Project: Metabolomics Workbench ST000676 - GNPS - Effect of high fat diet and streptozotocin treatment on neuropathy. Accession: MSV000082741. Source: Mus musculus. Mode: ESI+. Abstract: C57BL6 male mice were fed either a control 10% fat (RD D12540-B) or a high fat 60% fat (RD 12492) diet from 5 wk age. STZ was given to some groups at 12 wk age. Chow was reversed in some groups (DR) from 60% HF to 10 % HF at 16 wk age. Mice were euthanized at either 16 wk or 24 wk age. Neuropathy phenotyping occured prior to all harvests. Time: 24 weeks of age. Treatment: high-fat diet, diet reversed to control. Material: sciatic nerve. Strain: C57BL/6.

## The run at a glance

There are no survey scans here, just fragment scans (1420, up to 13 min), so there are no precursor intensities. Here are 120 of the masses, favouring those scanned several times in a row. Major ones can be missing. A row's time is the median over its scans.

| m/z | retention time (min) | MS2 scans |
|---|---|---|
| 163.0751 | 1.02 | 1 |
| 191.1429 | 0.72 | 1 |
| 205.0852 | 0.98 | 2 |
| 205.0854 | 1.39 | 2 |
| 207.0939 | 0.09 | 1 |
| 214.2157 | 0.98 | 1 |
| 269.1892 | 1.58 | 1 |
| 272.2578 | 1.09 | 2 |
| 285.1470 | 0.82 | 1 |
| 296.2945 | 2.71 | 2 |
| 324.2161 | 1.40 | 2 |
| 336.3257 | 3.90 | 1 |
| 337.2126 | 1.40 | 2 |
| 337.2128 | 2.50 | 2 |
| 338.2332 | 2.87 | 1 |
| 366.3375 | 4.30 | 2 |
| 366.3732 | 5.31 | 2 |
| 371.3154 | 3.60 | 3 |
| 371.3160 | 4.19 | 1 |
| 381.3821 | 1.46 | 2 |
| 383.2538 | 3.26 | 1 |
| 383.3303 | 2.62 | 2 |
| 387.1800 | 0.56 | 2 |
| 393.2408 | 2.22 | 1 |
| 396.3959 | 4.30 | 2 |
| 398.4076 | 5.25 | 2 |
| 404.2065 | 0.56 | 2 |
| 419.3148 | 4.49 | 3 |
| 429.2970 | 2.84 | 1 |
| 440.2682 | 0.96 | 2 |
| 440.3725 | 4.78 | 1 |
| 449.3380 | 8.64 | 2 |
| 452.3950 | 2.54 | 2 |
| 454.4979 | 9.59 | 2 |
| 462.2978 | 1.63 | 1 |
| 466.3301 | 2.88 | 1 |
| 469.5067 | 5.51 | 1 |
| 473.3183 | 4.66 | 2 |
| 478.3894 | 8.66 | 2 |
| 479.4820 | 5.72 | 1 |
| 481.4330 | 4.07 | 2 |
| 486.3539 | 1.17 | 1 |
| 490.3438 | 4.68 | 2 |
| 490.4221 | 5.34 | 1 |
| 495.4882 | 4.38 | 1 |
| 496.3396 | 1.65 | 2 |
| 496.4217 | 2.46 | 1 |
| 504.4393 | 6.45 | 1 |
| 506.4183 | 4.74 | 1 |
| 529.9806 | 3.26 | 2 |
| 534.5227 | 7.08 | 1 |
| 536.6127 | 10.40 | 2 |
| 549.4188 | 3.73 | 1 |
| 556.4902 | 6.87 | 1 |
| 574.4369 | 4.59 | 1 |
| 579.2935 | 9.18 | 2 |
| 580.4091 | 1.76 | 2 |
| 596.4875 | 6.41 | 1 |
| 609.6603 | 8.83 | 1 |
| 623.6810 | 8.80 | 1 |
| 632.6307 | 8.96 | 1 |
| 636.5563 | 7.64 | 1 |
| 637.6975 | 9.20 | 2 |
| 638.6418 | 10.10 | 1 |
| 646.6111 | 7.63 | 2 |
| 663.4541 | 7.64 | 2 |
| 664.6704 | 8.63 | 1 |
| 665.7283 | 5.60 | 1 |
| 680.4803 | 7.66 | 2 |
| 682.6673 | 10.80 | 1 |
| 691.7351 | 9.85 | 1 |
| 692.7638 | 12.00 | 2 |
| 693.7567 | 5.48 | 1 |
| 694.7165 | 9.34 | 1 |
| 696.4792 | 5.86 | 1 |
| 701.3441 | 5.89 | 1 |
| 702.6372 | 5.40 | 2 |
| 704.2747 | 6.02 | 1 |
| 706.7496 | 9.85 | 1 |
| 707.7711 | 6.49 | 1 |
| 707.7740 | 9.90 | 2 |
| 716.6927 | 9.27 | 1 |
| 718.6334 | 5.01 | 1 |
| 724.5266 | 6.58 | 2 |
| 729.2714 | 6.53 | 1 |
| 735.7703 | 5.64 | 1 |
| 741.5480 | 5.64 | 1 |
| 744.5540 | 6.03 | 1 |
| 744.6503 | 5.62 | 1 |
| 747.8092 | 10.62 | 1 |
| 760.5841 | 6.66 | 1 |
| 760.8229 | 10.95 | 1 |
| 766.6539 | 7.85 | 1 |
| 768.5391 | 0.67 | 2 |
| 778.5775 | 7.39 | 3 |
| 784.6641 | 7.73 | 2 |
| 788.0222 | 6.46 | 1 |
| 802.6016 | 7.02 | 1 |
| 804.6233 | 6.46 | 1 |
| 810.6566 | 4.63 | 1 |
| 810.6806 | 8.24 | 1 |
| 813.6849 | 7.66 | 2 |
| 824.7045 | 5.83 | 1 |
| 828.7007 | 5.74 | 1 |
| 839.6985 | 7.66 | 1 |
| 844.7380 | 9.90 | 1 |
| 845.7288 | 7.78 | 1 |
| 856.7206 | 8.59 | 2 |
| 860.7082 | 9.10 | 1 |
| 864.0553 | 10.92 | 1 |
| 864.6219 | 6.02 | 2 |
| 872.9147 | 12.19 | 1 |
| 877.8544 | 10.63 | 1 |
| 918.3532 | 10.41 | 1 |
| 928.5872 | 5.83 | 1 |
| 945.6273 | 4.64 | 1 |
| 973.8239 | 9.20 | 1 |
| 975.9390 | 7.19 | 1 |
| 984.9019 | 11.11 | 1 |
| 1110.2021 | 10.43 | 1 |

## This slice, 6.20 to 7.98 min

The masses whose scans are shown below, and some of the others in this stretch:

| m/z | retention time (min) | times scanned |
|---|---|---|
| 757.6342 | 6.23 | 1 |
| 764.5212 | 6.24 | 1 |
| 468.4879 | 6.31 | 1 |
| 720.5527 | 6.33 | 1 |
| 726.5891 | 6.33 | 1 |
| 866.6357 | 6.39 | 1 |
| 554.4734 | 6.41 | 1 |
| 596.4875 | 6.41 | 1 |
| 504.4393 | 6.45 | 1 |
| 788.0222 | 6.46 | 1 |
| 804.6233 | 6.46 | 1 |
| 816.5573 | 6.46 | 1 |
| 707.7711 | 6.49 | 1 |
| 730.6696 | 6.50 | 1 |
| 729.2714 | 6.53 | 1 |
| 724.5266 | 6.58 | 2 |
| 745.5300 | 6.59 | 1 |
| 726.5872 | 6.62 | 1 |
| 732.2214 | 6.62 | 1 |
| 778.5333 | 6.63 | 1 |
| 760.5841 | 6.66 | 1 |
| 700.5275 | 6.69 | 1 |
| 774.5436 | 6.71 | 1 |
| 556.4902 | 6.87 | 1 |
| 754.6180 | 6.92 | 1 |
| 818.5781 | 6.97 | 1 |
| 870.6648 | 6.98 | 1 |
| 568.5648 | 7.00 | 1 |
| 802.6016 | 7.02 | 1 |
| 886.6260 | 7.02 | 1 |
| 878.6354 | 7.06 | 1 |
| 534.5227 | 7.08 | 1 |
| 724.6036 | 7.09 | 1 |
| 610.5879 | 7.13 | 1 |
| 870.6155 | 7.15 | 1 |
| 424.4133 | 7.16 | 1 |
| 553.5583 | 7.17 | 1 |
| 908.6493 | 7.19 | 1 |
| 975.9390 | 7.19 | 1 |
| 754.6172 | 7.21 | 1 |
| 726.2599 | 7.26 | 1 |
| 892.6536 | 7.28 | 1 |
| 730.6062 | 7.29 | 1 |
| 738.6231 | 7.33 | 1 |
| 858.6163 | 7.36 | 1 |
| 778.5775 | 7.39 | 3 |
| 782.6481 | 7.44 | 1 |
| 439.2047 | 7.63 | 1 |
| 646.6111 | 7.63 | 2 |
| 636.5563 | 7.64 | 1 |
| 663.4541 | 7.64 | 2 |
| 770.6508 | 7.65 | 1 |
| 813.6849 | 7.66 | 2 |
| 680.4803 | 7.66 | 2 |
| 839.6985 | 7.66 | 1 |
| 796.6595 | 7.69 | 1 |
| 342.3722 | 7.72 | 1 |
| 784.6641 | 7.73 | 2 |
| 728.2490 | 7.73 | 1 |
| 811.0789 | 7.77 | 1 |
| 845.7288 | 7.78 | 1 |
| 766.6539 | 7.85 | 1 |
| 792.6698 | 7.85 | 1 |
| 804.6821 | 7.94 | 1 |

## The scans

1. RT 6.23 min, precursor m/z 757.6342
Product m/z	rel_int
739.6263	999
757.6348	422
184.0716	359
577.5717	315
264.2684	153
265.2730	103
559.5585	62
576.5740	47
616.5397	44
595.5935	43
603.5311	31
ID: Mass differences fit H2O to 739.6263, C6H12O6 to 577.5717.

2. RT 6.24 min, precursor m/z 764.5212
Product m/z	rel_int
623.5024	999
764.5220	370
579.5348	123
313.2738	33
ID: Lipid: PE 38:6 (C43H74NO8P, [M+H]+). Only the total of carbons and double bonds is known.
Peak assignments: 579.5348 = C37H71O4+; 623.5024 = C41H67O4+; 764.5220 = precursor

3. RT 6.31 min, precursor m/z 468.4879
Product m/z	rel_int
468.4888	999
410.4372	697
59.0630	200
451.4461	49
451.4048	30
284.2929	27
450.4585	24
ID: Ranked ion formulas (unconfirmed): C29H62N3O+ 0.13.

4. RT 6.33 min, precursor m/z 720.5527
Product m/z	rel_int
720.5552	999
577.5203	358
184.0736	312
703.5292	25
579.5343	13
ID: Fragments are those of a phosphatidylcholine. Mass fits PC 31:0, C39H78NO8P, as [M+H]+.
Peak assignments: 184.0736 = C5H15NO4P+; 577.5203 = C37H69O4+; 703.5292 = C39H76O8P+ loss of NH3; 720.5552 = precursor

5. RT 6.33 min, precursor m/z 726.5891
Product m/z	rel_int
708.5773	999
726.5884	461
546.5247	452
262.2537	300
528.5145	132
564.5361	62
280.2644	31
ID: Tentatively the lipid HexCer 36:2;O2 (C42H79NO8, [M+H]+). (p = 0.63).
Peak assignments: 262.2537 = C18H32N+; 528.5145 = C36H66NO+; 546.5247 = C36H68NO2+; 564.5361 = C36H70NO3+; 708.5773 = C42H78NO7+ loss of H2O; 726.5884 = precursor

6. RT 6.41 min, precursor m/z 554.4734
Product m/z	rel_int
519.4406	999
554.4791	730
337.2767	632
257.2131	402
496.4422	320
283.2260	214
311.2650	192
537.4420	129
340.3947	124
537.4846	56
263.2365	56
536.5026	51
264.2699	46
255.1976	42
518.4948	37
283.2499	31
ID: Ion formula C33H64NO5+; adduct and structure open. (p = 1.00).
Peak assignments: 257.2131 = C18H27N+•; 263.2365 = C18H31O+; 264.2699 = C18H34N+; 283.2260 = C17H31O3+; 340.3947 = C23H50N+; 519.4406 = C33H59O4+ loss of H2O + NH3; 554.4791 = precursor

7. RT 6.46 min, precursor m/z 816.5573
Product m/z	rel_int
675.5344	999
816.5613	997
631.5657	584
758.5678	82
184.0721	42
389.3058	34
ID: phosphatidylethanolamine; PE 42:8; C47H78NO8P; [M+H]+.
Peak assignments: 631.5657 = C41H75O4+; 675.5344 = C45H71O4+; 816.5613 = precursor

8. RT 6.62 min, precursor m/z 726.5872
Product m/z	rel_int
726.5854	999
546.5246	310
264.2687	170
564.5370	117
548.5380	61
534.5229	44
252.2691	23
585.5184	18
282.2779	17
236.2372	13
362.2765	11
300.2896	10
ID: Lipid: HexCer 18:1;O2/18:1 (C42H79NO8, [M+H]+). Double-bond positions are not determined.
Peak assignments: 236.2372 = C16H30N+; 252.2691 = C17H34N+; 264.2687 = C18H34N+; 282.2779 = C18H36NO+; 534.5229 = C35H68NO2+; 546.5246 = C36H68NO2+; 548.5380 = C36H70NO2+; 564.5370 = C36H70NO3+; 726.5854 = precursor

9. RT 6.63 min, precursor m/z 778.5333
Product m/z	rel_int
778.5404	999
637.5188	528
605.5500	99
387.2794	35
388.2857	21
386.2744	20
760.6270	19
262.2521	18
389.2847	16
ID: phosphatidylethanolamine; PE 39:6; C44H76NO8P; [M+H]+. Only the total of carbons and double bonds is known.
Peak assignments: 388.2857 = C24H38NO3+; 605.5500 = C39H73O4+; 637.5188 = C42H69O4+; 778.5404 = precursor

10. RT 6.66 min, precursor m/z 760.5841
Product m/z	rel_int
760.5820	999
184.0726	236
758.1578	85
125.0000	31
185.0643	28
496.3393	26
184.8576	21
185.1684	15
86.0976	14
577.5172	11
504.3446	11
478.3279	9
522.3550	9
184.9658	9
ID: Fragments are those of a phosphatidylcholine. Mass fits PC 34:1, C42H82NO8P, as [M+H]+.
Peak assignments: 125.0000 = C2H6O4P+; 184.0726 = C5H15NO4P+; 496.3393 = C24H51NO7P+; 504.3446 = C26H51NO6P+; 577.5172 = C37H69O4+; 760.5820 = precursor

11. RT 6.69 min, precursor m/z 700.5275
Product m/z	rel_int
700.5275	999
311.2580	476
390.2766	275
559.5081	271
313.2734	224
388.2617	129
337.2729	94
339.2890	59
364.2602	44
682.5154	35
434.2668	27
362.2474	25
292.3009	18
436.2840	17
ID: Ion C39H75NO7P+, likely [M+H]+ of C39H74NO7P; structure open. (p = 0.93).
Peak assignments: 311.2580 = C19H35O3+; 313.2734 = C19H37O3+; 337.2729 = C21H37O3+; 339.2890 = C21H39O3+; 364.2602 = C18H39NO4P+; 388.2617 = C20H39NO4P+; 390.2766 = C20H41NO4P+; 434.2668 = C21H41NO6P+; 559.5081 = C37H67O3+; 682.5154 = C39H73NO6P+ loss of H2O; 700.5275 = precursor

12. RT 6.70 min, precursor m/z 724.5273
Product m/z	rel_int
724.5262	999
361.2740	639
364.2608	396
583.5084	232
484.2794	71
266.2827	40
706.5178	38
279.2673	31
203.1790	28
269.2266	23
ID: Tentatively the lipid PE O-36:5 (C41H74NO7P, [M+H]+). (p = 0.59).
Peak assignments: 203.1790 = C15H23+; 266.2827 = C18H36N+; 279.2673 = C19H35O+; 361.2740 = C23H37O3+; 364.2608 = C18H39NO4P+; 484.2794 = C25H43NO6P+; 583.5084 = C39H67O3+; 706.5178 = C41H73NO6P+ loss of H2O; 724.5262 = precursor

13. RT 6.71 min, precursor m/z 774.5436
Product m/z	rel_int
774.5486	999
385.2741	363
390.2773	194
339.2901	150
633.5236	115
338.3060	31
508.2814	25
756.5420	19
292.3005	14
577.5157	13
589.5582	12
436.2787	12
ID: Ion C45H77NO7P+, likely [M+H]+ of C45H76NO7P; structure open. (p = 0.96).
Peak assignments: 338.3060 = C21H40NO2+; 339.2901 = C21H39O3+; 385.2741 = C25H37O3+; 508.2814 = C27H43NO6P+; 633.5236 = C43H69O3+; 774.5486 = precursor

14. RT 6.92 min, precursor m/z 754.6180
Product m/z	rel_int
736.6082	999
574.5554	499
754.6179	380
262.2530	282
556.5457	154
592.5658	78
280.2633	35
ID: Tentatively the lipid HexCer 38:2;O2 (C44H83NO8, [M+H]+). (p = 0.65).
Peak assignments: 262.2530 = C18H32N+; 556.5457 = C38H70NO+; 574.5554 = C38H72NO2+; 592.5658 = C38H74NO3+; 736.6082 = C44H82NO7+ loss of H2O; 754.6179 = precursor

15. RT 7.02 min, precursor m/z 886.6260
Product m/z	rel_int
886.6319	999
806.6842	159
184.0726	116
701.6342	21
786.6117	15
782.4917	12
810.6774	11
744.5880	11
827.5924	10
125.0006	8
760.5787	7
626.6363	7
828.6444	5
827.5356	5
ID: PC 44:8, C52H88NO8P, [M+H]+; phosphatidylcholine by its class-specific fragments. Sum composition; the individual chains are not resolved.
Peak assignments: 125.0006 = C2H6O4P+; 184.0726 = C5H15NO4P+; 760.5787 = C49H79NO3P+; 827.5924 = C50H84O7P+ loss of C2H5NO; 886.6319 = precursor

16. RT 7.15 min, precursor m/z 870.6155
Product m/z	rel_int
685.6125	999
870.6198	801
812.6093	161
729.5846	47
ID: Ion formula C48H89NO10P+; adduct and structure open. (p = 1.00).
Peak assignments: 685.6125 = C45H81O4+; 870.6198 = precursor

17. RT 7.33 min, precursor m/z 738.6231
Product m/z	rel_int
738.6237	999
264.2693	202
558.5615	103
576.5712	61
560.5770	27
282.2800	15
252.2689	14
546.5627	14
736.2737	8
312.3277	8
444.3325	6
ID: Ion formula C44H84NO7+; adduct and structure open. (p = 0.98).
Peak assignments: 252.2689 = C17H34N+; 264.2693 = C18H34N+; 282.2800 = C18H36NO+; 546.5627 = C37H72NO+; 558.5615 = C38H72NO+; 560.5770 = C38H74NO+; 576.5712 = C38H74NO2+; 738.6237 = precursor

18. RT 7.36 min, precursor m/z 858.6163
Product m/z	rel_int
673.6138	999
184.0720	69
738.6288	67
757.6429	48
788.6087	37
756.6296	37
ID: Lipid: PS 41:2 (C47H88NO10P, [M+H]+). Sum composition; the individual chains are not resolved.
Peak assignments: 673.6138 = C44H81O4+

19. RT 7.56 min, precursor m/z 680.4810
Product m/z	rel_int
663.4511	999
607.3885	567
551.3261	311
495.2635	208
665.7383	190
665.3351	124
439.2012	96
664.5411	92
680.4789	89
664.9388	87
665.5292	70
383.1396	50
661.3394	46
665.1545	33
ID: Tentatively Tris(2,4-di-tert-butylphenyl)phosphate, CC(C)(C)c1ccc(OP(=O)(Oc2ccc(C(C)(C)C)cc2C(C)(C)C)Oc2ccc(C(C)(C)C)cc2C(C)(C)C)c(C(C)(C)C)c1 (C42H63O4P, [M+NH4]+). (p = 0.59).
Peak assignments: 383.1396 = C22H24O4P+; 439.2012 = C26H32O4P+; 495.2635 = C30H40O4P+; 551.3261 = C34H48O4P+; 607.3885 = C38H56O4P+ loss of C4H11N; 663.4511 = C42H64O4P+ loss of NH3; 680.4789 = precursor
Chance of each structure for C42H63O4P [M+NH4]+: Tris(2,4-di-tert-butylphenyl)phosphate, CC(C)(C)c1ccc(OP(=O)(Oc2ccc(C(C)(C)C)cc2C(C)(C)C)Oc2ccc(C(C)(C)C)cc2C(C)(C)C)c(C(C)(C)C)c1: 0.59; tris(3,5-ditert-butylphenyl) phosphate, CC(C)(C)c1cc(OP(=O)(Oc2cc(C(C)(C)C)cc(C(C)(C)C)c2)Oc2cc(C(C)(C)C)cc(C(C)(C)C)c2)cc(C(C)(C)C)c1: 0.04; not listed: 0.37

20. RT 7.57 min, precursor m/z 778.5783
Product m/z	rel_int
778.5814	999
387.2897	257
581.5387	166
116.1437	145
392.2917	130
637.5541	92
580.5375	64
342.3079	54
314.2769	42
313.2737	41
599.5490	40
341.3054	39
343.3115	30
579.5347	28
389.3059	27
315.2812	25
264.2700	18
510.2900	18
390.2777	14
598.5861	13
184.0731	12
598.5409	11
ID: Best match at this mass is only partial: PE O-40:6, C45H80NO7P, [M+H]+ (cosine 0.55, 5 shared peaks). Low-mass fragments fit 116.1437 C7H18N+.

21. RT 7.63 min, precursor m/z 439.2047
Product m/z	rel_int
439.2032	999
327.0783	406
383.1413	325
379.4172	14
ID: Ion C26H32O4P+, likely [M+H]+ of C26H31O4P; structure open. (p = 0.98).
Peak assignments: 327.0783 = C18H16O4P+; 383.1413 = C22H24O4P+ loss of C4H8; 439.2032 = precursor
Chance of each structure for C26H31O4P [M+H]+: bis(4-tert-butylphenyl) phenyl phosphate, CC(C)(C)c1ccc(OP(=O)(Oc2ccccc2)Oc2ccc(C(C)(C)C)cc2)cc1: 0.16; bis(2-tert-butylphenyl) phenyl phosphate, CC(C)(C)c1ccccc1OP(=O)(Oc1ccccc1)Oc1ccccc1C(C)(C)C: 0.15; (2,4-ditert-butylphenyl) diphenyl phosphate, CC(C)(C)c1ccc(OP(=O)(Oc2ccccc2)Oc2ccccc2)c(C(C)(C)C)c1: 0.05; bis(3-tert-butylphenyl) phenyl phosphate, CC(C)(C)c1cccc(OP(=O)(Oc2ccccc2)Oc2cccc(C(C)(C)C)c2)c1: 0.03; not listed: 0.61

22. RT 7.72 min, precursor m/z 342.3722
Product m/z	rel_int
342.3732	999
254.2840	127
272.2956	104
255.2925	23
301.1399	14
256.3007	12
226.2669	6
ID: Ion formula C22H48NO+; adduct and structure open. (p = 0.98).
Peak assignments: 254.2840 = C17H36N+ loss of C5H12O; 256.3007 = C17H38N+ loss of C5H10O; 272.2956 = C17H38NO+ loss of C5H10; 342.3732 = precursor

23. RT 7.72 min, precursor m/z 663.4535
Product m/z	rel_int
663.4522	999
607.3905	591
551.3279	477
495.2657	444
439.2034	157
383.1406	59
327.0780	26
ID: Elutes with scan 19, and the two masses fit one molecule, C42H63O4P, as [M+NH4]+ there and [M+H]+ here. [M+H]+, C42H63O4P, CC(C)(C)c1ccc(OP(=O)(Oc2ccc(C(C)(C)C)cc2C(C)(C)C)Oc2ccc(C(C)(C)C)cc2C(C)(C)C)c(C(C)(C)C)c1, Tris(2,4-di-tert-butylphenyl)phosphate [level 2].
Peak assignments: 383.1406 = C22H24O4P+; 439.2034 = C26H32O4P+; 495.2657 = C30H40O4P+; 551.3279 = C34H48O4P+; 607.3905 = C38H56O4P+ loss of C4H8; 663.4522 = precursor

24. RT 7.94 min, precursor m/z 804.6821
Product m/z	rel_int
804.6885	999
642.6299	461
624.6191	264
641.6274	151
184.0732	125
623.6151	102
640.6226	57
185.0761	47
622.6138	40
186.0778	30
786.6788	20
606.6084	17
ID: Tentatively the lipid HexCer 40:0;O3 (C46H91NO9, [M+H]+). What was isolated is the M+2 isotope of that ion. (p = 0.67)

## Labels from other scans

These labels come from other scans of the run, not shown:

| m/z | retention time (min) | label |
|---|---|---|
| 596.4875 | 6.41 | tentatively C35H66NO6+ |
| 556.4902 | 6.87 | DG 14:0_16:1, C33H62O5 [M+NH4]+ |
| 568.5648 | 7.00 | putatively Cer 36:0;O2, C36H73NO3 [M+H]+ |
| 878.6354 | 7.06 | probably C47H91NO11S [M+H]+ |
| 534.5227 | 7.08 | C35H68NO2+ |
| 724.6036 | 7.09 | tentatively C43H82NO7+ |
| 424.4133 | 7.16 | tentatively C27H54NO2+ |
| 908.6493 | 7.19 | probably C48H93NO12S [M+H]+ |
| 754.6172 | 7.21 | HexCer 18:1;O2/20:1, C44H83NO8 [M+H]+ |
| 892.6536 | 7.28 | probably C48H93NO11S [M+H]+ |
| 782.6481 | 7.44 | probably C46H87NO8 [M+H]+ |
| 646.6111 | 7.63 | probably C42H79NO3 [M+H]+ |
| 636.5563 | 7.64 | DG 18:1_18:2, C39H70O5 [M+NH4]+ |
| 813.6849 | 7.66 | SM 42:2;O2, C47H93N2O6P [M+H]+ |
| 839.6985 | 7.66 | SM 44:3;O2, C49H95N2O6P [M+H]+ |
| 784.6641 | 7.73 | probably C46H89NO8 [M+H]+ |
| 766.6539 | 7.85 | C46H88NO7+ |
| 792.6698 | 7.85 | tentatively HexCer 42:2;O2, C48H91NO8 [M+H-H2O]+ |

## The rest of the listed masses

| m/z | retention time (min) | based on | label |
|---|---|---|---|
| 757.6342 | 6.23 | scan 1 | no label |
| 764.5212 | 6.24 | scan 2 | PE 38:6, C43H74NO8P [M+H]+ |
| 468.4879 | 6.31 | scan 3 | no label |
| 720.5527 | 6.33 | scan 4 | PC 31:0, C39H78NO8P [M+H]+ |
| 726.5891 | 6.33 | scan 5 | tentatively HexCer 36:2;O2, C42H79NO8 [M+H]+ |
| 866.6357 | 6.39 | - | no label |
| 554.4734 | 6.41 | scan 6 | C33H64NO5+ |
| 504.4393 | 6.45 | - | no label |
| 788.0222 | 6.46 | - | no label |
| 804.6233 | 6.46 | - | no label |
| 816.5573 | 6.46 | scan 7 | PE 42:8, C47H78NO8P [M+H]+ |
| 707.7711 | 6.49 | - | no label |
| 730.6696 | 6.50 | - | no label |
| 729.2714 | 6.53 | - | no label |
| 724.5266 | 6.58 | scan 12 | tentatively PE O-36:5, C41H74NO7P [M+H]+ |
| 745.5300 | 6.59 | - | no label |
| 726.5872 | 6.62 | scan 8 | HexCer 18:1;O2/18:1, C42H79NO8 [M+H]+ |
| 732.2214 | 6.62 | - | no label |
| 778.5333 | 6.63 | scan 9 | PE 39:6, C44H76NO8P [M+H]+ |
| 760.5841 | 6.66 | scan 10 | PC 34:1, C42H82NO8P [M+H]+ |
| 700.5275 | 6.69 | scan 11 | probably C39H74NO7P [M+H]+ |
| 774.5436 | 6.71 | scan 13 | probably C45H76NO7P [M+H]+ |
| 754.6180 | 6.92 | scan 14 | tentatively HexCer 38:2;O2, C44H83NO8 [M+H]+ |
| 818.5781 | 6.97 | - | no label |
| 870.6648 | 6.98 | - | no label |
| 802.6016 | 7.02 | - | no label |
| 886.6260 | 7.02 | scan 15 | PC 44:8, C52H88NO8P [M+H]+ |
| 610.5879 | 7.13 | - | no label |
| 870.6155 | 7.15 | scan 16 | C48H89NO10P+ |
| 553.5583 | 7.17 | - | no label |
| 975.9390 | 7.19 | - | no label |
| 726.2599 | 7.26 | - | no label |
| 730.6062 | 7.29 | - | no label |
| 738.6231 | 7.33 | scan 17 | C44H84NO7+ |
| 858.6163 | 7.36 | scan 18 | PS 41:2, C47H88NO10P [M+H]+ |
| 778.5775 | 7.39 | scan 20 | no label |
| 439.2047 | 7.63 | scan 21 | probably C26H31O4P [M+H]+ |
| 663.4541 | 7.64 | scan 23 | putatively Tris(2,4-di-tert-butylphenyl)phosphate, C42H63O4P [M+H]+, usually a lab contaminant |
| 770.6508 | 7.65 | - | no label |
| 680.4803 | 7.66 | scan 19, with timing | probably [M+NH4]+ of the molecule that gives 663.4541 (putatively Tris(2,4-di-tert-butylphenyl)phosphate), usually a lab contaminant |
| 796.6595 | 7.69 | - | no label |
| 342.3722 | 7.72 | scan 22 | C22H48NO+ |
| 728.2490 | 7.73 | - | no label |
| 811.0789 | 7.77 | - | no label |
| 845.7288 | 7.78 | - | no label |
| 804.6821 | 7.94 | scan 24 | perhaps an isotope peak of C46H92NO9+ |

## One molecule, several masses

- At 7.64 min, 2 masses probably come from one molecule, putatively Tris(2,4-di-tert-butylphenyl)phosphate (C42H63O4P), usually a lab contaminant: 663.4541 [M+H]+ and 680.4803 [M+NH4]+.